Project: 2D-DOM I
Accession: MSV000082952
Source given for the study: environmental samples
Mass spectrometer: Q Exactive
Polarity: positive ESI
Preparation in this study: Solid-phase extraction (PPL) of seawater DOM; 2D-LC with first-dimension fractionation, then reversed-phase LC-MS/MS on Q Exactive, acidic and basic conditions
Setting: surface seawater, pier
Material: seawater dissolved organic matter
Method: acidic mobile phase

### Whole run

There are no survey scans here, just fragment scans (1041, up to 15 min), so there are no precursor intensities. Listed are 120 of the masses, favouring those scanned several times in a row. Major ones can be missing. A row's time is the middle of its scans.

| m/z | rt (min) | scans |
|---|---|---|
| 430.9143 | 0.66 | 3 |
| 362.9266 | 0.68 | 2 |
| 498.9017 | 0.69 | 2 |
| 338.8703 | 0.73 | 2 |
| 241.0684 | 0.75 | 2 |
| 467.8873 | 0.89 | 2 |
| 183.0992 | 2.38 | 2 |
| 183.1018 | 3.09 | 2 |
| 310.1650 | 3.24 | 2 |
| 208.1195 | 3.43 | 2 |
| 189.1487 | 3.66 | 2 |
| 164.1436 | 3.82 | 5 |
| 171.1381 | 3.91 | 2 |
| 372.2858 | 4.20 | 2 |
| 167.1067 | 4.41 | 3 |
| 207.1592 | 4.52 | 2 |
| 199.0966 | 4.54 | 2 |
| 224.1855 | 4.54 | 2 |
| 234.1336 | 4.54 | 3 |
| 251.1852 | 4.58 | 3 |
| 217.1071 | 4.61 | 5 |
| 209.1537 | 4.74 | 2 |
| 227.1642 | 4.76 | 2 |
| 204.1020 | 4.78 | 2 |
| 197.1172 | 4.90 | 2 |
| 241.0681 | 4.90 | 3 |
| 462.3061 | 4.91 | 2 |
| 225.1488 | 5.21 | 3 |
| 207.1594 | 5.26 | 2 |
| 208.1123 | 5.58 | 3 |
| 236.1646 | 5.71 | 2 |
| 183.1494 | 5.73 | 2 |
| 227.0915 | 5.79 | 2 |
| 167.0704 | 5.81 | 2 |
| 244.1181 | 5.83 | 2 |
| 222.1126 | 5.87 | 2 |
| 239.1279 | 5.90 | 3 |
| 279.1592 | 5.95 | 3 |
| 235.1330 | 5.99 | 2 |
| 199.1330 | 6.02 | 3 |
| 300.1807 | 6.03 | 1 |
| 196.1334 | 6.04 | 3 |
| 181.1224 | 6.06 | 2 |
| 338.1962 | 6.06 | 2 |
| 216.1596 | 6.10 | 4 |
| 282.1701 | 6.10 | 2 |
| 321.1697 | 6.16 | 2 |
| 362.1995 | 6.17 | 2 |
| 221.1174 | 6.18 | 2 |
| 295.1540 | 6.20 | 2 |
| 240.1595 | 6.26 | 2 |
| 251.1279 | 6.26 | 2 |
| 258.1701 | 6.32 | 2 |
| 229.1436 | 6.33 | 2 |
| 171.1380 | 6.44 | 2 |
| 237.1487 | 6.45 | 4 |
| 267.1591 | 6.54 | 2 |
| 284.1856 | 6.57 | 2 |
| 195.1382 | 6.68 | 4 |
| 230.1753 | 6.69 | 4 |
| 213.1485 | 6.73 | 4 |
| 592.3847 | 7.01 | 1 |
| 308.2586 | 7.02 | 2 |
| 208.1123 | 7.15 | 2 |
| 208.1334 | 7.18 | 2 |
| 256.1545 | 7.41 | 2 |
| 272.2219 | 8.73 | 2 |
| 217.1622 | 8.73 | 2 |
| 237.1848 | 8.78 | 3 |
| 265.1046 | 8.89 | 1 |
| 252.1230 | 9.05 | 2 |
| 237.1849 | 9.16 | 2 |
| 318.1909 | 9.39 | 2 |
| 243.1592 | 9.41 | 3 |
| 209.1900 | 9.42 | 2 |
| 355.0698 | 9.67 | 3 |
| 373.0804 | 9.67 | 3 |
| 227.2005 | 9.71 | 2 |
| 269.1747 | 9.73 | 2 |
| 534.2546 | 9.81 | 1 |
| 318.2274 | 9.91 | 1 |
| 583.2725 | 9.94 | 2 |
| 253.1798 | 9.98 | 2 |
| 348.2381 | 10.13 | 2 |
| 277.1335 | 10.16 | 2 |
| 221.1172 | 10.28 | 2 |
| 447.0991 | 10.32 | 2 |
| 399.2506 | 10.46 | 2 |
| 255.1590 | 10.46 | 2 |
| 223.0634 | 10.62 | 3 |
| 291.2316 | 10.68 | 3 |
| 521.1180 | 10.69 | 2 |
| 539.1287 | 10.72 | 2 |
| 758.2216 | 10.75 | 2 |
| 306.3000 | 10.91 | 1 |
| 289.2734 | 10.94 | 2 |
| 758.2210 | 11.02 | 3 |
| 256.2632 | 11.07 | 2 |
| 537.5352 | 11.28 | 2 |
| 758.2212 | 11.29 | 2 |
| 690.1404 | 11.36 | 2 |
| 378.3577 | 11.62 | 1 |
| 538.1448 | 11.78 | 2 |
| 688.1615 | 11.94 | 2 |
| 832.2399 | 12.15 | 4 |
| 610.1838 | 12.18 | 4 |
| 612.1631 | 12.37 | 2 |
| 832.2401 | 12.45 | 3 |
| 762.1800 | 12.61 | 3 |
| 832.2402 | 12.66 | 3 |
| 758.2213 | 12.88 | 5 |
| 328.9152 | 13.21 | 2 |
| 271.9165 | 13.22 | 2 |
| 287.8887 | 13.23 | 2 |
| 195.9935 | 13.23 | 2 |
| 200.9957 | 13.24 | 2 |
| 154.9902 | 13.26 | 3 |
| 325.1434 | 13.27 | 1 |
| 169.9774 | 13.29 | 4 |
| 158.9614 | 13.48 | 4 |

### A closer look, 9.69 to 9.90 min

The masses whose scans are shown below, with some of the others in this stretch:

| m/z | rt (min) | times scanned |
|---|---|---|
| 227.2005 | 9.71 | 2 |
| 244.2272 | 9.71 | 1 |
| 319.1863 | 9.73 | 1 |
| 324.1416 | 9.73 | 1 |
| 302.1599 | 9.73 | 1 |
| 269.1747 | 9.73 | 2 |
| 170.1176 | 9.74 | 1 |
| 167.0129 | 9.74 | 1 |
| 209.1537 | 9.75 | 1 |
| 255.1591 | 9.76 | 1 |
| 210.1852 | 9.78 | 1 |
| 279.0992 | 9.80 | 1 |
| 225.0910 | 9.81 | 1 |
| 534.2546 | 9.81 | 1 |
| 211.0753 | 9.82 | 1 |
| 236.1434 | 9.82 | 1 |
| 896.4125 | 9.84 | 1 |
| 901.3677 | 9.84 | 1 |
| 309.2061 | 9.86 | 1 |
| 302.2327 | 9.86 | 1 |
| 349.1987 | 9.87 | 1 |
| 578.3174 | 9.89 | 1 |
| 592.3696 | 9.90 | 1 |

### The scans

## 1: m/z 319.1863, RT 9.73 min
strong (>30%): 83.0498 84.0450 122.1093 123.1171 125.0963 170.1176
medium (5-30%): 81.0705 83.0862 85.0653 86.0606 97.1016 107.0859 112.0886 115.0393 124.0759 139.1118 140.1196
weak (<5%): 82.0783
Ion formula probably C14H27N2O6+. This ion alone may not settle the call.
Annotated peaks: m/z 170.1176 C9H16NO2+; m/z 139.1118 C9H15O+; m/z 125.0963 C8H13O+; m/z 124.0759 C7H10NO+; m/z 123.1171 C9H15+; m/z 115.0393 C5H7O3+; m/z 107.0859 C8H11+; m/z 97.1016 C7H13+; m/z 86.0606 C4H8NO+; m/z 85.0653 C5H9O+; m/z 84.0450 C4H6NO+; m/z 83.0862 C6H11+; m/z 83.0498 C5H7O+; m/z 81.0705 C6H9+

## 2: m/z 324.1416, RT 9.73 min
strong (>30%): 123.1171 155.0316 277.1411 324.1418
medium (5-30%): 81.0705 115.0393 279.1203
Likely formula C14H23NO6 ([M+Na]+, ion C14H23NNaO6+).
Annotated peaks: m/z 324.1418 C14H23NNaO6+ (precursor); m/z 279.1203 C13H20NaO5+; m/z 155.0316 C5H8NaO4+; m/z 123.1171 C9H15+; m/z 115.0393 C5H7O3+; m/z 81.0705 C6H9+

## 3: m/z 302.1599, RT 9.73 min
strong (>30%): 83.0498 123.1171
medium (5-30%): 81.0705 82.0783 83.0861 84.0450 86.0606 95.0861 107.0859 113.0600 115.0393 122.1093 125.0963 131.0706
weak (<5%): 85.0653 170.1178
Elutes with scan 2, and the two masses fit one molecule, C14H23NO6, as [M+Na]+ there and [M+H]+ here. That would make the ion C14H24NO6+.
Annotated peaks: m/z 170.1178 C9H16NO2+; m/z 131.0706 C6H11O3+; m/z 125.0963 C8H13O+; m/z 123.1171 C9H15+; m/z 115.0393 C5H7O3+; m/z 113.0600 C6H9O2+; m/z 107.0859 C8H11+; m/z 95.0861 C7H11+; m/z 86.0606 C4H8NO+; m/z 85.0653 C5H9O+; m/z 84.0450 C4H6NO+; m/z 83.0861 C6H11+; m/z 83.0498 C5H7O+; m/z 81.0705 C6H9+

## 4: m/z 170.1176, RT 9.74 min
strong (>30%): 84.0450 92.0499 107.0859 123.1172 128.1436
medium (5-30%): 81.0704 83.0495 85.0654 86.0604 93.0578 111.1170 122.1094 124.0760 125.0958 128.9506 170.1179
Likely formula C9H15NO2 ([M+H]+, ion C9H16NO2+).
Annotated peaks: m/z 170.1179 C9H16NO2+ (precursor); m/z 125.0958 C8H13O+; m/z 124.0760 C7H10NO+; m/z 111.1170 C8H15+; m/z 107.0859 C8H11+; m/z 93.0578 C6H7N+•; m/z 92.0499 C6H6N+; m/z 86.0604 C4H8NO+; m/z 85.0654 C5H9O+; m/z 84.0450 C4H6NO+; m/z 83.0495 C5H7O+; m/z 81.0704 C6H9+

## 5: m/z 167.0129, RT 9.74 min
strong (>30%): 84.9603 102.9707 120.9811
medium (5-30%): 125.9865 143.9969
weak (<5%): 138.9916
Reads as inorganic or metal-containing ion.

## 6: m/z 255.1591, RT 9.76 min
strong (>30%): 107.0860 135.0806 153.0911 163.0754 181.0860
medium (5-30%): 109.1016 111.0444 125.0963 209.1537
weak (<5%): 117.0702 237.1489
Likely formula C14H22O4 ([M+H]+, ion C14H23O4+).
Annotated peaks: m/z 237.1489 C14H21O3+; m/z 209.1537 C13H21O2+; m/z 181.0860 C10H13O3+; m/z 153.0911 C9H13O2+; m/z 135.0806 C9H11O+; m/z 125.0963 C8H13O+; m/z 117.0702 C9H9+; m/z 111.0444 C6H7O2+; m/z 109.1016 C8H13+; m/z 107.0860 C8H11+

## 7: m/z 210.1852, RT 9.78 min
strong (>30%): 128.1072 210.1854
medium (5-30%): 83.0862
Likely formula C13H23NO ([M+H]+, ion C13H24NO+).
Annotated peaks: m/z 210.1854 C13H24NO+ (precursor); m/z 128.1072 C7H14NO+; m/z 83.0862 C6H11+
Candidates for C13H23NO [M+H]+, with the chance of each: N,N-dicyclohexylformamide, O=CN(C1CCCCC1)C1CCCCC1 (40%); N-cyclohexylcyclohexanecarboxamide, O=C(NC1CCCCC1)C1CCCCC1 (7%); none of these (53%)

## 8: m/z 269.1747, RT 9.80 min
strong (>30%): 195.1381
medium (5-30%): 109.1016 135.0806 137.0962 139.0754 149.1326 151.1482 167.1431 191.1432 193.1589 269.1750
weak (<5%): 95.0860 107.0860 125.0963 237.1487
Likely formula C15H24O4 ([M+H]+, ion C15H25O4+).
Annotated peaks: m/z 269.1750 C15H25O4+ (precursor); m/z 237.1487 C14H21O3+; m/z 195.1381 C12H19O2+; m/z 193.1589 C13H21O+; m/z 191.1432 C13H19O+; m/z 167.1431 C11H19O+; m/z 151.1482 C11H19+; m/z 149.1326 C11H17+; m/z 139.0754 C8H11O2+; m/z 137.0962 C9H13O+; m/z 135.0806 C9H11O+; m/z 125.0963 C8H13O+; m/z 109.1016 C8H13+; m/z 107.0860 C8H11+; m/z 95.0860 C7H11+

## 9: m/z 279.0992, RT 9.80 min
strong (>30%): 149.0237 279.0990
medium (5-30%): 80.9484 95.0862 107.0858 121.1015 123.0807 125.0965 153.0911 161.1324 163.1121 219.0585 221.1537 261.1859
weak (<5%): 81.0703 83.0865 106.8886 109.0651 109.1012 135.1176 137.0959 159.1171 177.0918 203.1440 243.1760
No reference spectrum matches. Candidate ion formulas, none certain: C11H20O6P+ 0.34. Low-mass fragments fit 159.1171 C12H15+, 137.0959 C9H13O+, 135.1176 C10H15+, 125.0965 C8H13O+, 123.0807 C8H11O+, 121.1015 C9H13+, 109.1012 C8H13+, 109.0651 C7H9O+, 107.0858 C8H11+, 95.0862 C7H11+, 81.0703 C6H9+.

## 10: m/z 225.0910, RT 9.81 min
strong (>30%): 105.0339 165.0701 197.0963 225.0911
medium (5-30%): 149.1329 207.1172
Ion formula C15H13O2+; adduct and structure open.
Annotated peaks: m/z 225.0911 C15H13O2+ (precursor); m/z 197.0963 C14H13O+; m/z 165.0701 C13H9+; m/z 105.0339 C7H5O+

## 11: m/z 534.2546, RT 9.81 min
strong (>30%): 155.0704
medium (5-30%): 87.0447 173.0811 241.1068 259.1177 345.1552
Tentatively CC1CC(=O)OC(C)CC(=O)OC(C)CC(=O)OC(C)CC(=O)OC(C)CC(=O)OC(C)CC(=O)O1 (C24H36O12, [M+NH4]+).
Annotated peaks: m/z 345.1552 C16H25O8+; m/z 259.1177 C12H19O6+; m/z 241.1068 C12H17O5+; m/z 173.0811 C8H13O4+; m/z 155.0704 C8H11O3+; m/z 87.0447 C4H7O2+
Candidates for C24H36O12 [M+NH4]+, with the chance of each: CC1CC(=O)OC(C)CC(=O)OC(C)CC(=O)OC(C)CC(=O)OC(C)CC(=O)OC(C)CC(=O)O1 (61%); CCC1OC(=O)C(CC)OC(=O)C(CC)OC(=O)C(CC)OC(=O)C(CC)OC(=O)C(CC)OC1=O (9%); none of these (30%)

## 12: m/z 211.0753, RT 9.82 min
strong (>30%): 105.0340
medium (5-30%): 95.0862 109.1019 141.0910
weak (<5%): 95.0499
Likely formula C14H10O2 ([M+H]+, ion C14H11O2+).
Annotated peaks: m/z 105.0340 C7H5O+; m/z 95.0499 C6H7O+
Candidates for C14H10O2 [M+H]+, with the chance of each: Benzil, O=C(C(=O)c1ccccc1)c1ccccc1 (38%); none of these (62%)

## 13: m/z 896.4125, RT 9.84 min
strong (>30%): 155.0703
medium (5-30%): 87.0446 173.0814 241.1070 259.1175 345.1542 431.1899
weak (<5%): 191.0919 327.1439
Likely CC(O)CC(=O)OC(C)CC(=O)OC(C)CC(=O)OC(C)CC(=O)OC(C)CC(=O)OC(C)CC(=O)OC(C)CC(=O)OC(C)CC(=O)OC(C)CC(=O)OC(C)CC(=O)O (C40H62O21, [M+NH4]+).
Annotated peaks: m/z 345.1542 C16H25O8+; m/z 327.1439 C16H23O7+; m/z 259.1175 C12H19O6+; m/z 241.1070 C12H17O5+; m/z 191.0919 C8H15O5+; m/z 173.0814 C8H13O4+; m/z 155.0703 C8H11O3+; m/z 87.0446 C4H7O2+
Candidates for C40H62O21 [M+NH4]+, with the chance of each: CC(O)CC(=O)OC(C)CC(=O)OC(C)CC(=O)OC(C)CC(=O)OC(C)CC(=O)OC(C)CC(=O)OC(C)CC(=O)OC(C)CC(=O)OC(C)CC(=O)OC(C)CC(=O)O (71%); none of these (29%)

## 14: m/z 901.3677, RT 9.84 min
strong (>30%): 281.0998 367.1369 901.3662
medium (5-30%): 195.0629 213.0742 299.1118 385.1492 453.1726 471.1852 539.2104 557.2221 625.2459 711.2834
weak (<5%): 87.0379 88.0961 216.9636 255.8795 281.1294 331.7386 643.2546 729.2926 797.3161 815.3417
Comes out with scan 13, and the two masses fit one molecule, C40H62O21, as [M+NH4]+ there and [M+Na]+ here. Likely CC(O)CC(=O)OC(C)CC(=O)OC(C)CC(=O)OC(C)CC(=O)OC(C)CC(=O)OC(C)CC(=O)OC(C)CC(=O)OC(C)CC(=O)OC(C)CC(=O)OC(C)CC(=O)O (C40H62O21, [M+Na]+).
Annotated peaks: m/z 901.3662 C40H62NaO21+ (precursor); m/z 711.2834 C32H48NaO16+; m/z 557.2221 C24H38NaO13+; m/z 539.2104 C24H36NaO12+; m/z 471.1852 C20H32NaO11+; m/z 367.1369 C16H24NaO8+; m/z 299.1118 C12H20NaO7+; m/z 281.0998 C12H18NaO6+; m/z 213.0742 C8H14NaO5+; m/z 195.0629 C8H12NaO4+
Candidates for C40H62O21 [M+Na]+, with the chance of each: CC(O)CC(=O)OC(C)CC(=O)OC(C)CC(=O)OC(C)CC(=O)OC(C)CC(=O)OC(C)CC(=O)OC(C)CC(=O)OC(C)CC(=O)OC(C)CC(=O)OC(C)CC(=O)O (76%); none of these (24%)

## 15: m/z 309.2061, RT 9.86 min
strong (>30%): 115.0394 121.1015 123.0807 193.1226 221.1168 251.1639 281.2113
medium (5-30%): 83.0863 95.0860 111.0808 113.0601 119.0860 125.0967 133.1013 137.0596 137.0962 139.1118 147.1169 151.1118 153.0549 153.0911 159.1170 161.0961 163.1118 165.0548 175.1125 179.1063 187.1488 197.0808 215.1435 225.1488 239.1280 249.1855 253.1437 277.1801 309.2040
Ion formula C18H29O4+; adduct and structure open.
Annotated peaks: m/z 309.2040 C18H29O4+ (precursor); m/z 281.2113 C17H29O3+; m/z 277.1801 C17H25O3+; m/z 253.1437 C14H21O4+; m/z 251.1639 C15H23O3+; m/z 249.1855 C16H25O2+; m/z 239.1280 C13H19O4+; m/z 225.1488 C13H21O3+; m/z 221.1168 C13H17O3+; m/z 215.1435 C15H19O+; m/z 197.0808 C10H13O4+; m/z 193.1226 C12H17O2+; m/z 187.1488 C14H19+; m/z 179.1063 C11H15O2+; m/z 175.1125 C12H15O+; m/z 165.0548 C9H9O3+; m/z 163.1118 C11H15O+; m/z 161.0961 C11H13O+; m/z 159.1170 C12H15+; m/z 153.0911 C9H13O2+; m/z 153.0549 C8H9O3+; m/z 151.1118 C10H15O+; m/z 147.1169 C11H15+; m/z 139.1118 C9H15O+; m/z 137.0962 C9H13O+; m/z 137.0596 C8H9O2+; m/z 133.1013 C10H13+; m/z 125.0967 C8H13O+; m/z 123.0807 C8H11O+; m/z 121.1015 C9H13+; m/z 119.0860 C9H11+; m/z 115.0394 C5H7O3+; m/z 113.0601 C6H9O2+; m/z 111.0808 C7H11O+; m/z 95.0860 C7H11+; m/z 83.0863 C6H11+

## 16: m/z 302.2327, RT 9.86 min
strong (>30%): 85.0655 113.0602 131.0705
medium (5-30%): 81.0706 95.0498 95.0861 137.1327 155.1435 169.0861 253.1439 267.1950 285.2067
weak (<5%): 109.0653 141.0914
Ion formula C16H32NO4+; adduct and structure open.
Annotated peaks: m/z 285.2067 C16H29O4+; m/z 155.1435 C10H19O+; m/z 141.0914 C8H13O2+; m/z 137.1327 C10H17+; m/z 131.0705 C6H11O3+; m/z 113.0602 C6H9O2+; m/z 109.0653 C7H9O+; m/z 95.0861 C7H11+; m/z 95.0498 C6H7O+; m/z 85.0655 C5H9O+; m/z 81.0706 C6H9+

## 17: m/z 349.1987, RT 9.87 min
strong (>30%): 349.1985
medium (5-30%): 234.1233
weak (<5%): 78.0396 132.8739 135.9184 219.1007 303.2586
Likely formula C18H30O5 ([M+Na]+, ion C18H30NaO5+). This ion alone may not settle the call.

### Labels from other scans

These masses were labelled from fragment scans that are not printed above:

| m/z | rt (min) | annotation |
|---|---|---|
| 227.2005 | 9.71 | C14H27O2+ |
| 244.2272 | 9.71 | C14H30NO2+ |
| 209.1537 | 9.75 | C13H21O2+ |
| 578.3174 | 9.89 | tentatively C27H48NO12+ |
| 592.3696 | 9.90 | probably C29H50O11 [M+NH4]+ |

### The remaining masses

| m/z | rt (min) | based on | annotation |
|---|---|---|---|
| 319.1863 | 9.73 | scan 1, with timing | probably [M+NH4]+ of the molecule that gives 324.1416 (C14H23NO6) |
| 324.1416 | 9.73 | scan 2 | probably C14H23NO6 [M+Na]+ |
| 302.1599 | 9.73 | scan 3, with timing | probably [M+H]+ of the molecule that gives 324.1416 (C14H23NO6) |
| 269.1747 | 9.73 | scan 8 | probably C15H24O4 [M+H]+ |
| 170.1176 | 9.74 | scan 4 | probably C9H15NO2 [M+H]+ |
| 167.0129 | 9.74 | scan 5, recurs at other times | probably an inorganic or metal-containing ion (perhaps background, or a peak's tail) |
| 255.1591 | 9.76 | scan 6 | probably C14H22O4 [M+H]+ |
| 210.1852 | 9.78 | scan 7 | probably C13H23NO [M+H]+ |
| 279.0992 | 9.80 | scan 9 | unknown |
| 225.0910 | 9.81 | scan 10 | C15H13O2+ |
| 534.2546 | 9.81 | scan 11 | tentatively CC1CC(=O)OC(C)CC(=O)OC(C)CC(=O)OC(C)CC(=O)OC(C)CC(=O)OC(C)CC(=O)O1, C24H36O12 [M+NH4]+, usually a lab contaminant |
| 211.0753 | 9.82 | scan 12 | probably C14H10O2 [M+H]+ |
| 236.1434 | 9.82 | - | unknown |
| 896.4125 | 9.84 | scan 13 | likely CC(O)CC(=O)OC(C)CC(=O)OC(C)CC(=O)OC(C)CC(=O)OC(C)CC(=O)OC(C)CC(=O)OC(C)CC(=O)OC(C)CC(=O)OC(C)CC(=O)OC(C)CC(=O)O, C40H62O21 [M+NH4]+ |
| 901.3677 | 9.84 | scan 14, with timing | probably [M+Na]+ of the molecule that gives 896.4125 (C40H62O21) |
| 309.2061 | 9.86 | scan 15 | C18H29O4+ |
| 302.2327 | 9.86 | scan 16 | C16H32NO4+ |
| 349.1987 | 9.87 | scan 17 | probably C18H30O5 [M+Na]+ |

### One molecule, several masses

- At 9.73 min, 3 masses probably come from one molecule, C14H23NO6: 324.1416 [M+Na]+, 302.1599 [M+H]+ and 319.1863 [M+NH4]+.
- At 9.84 min, 2 masses probably come from one molecule, likely CC(O)CC(=O)OC(C)CC(=O)OC(C)CC(=O)OC(C)CC(=O)OC(C)CC(=O)OC(C)CC(=O)OC(C)CC(=O)OC(C)CC(=O)OC(C)CC(=O)OC(C)CC(=O)O (C40H62O21): 896.4125 [M+NH4]+ and 901.3677 [M+Na]+.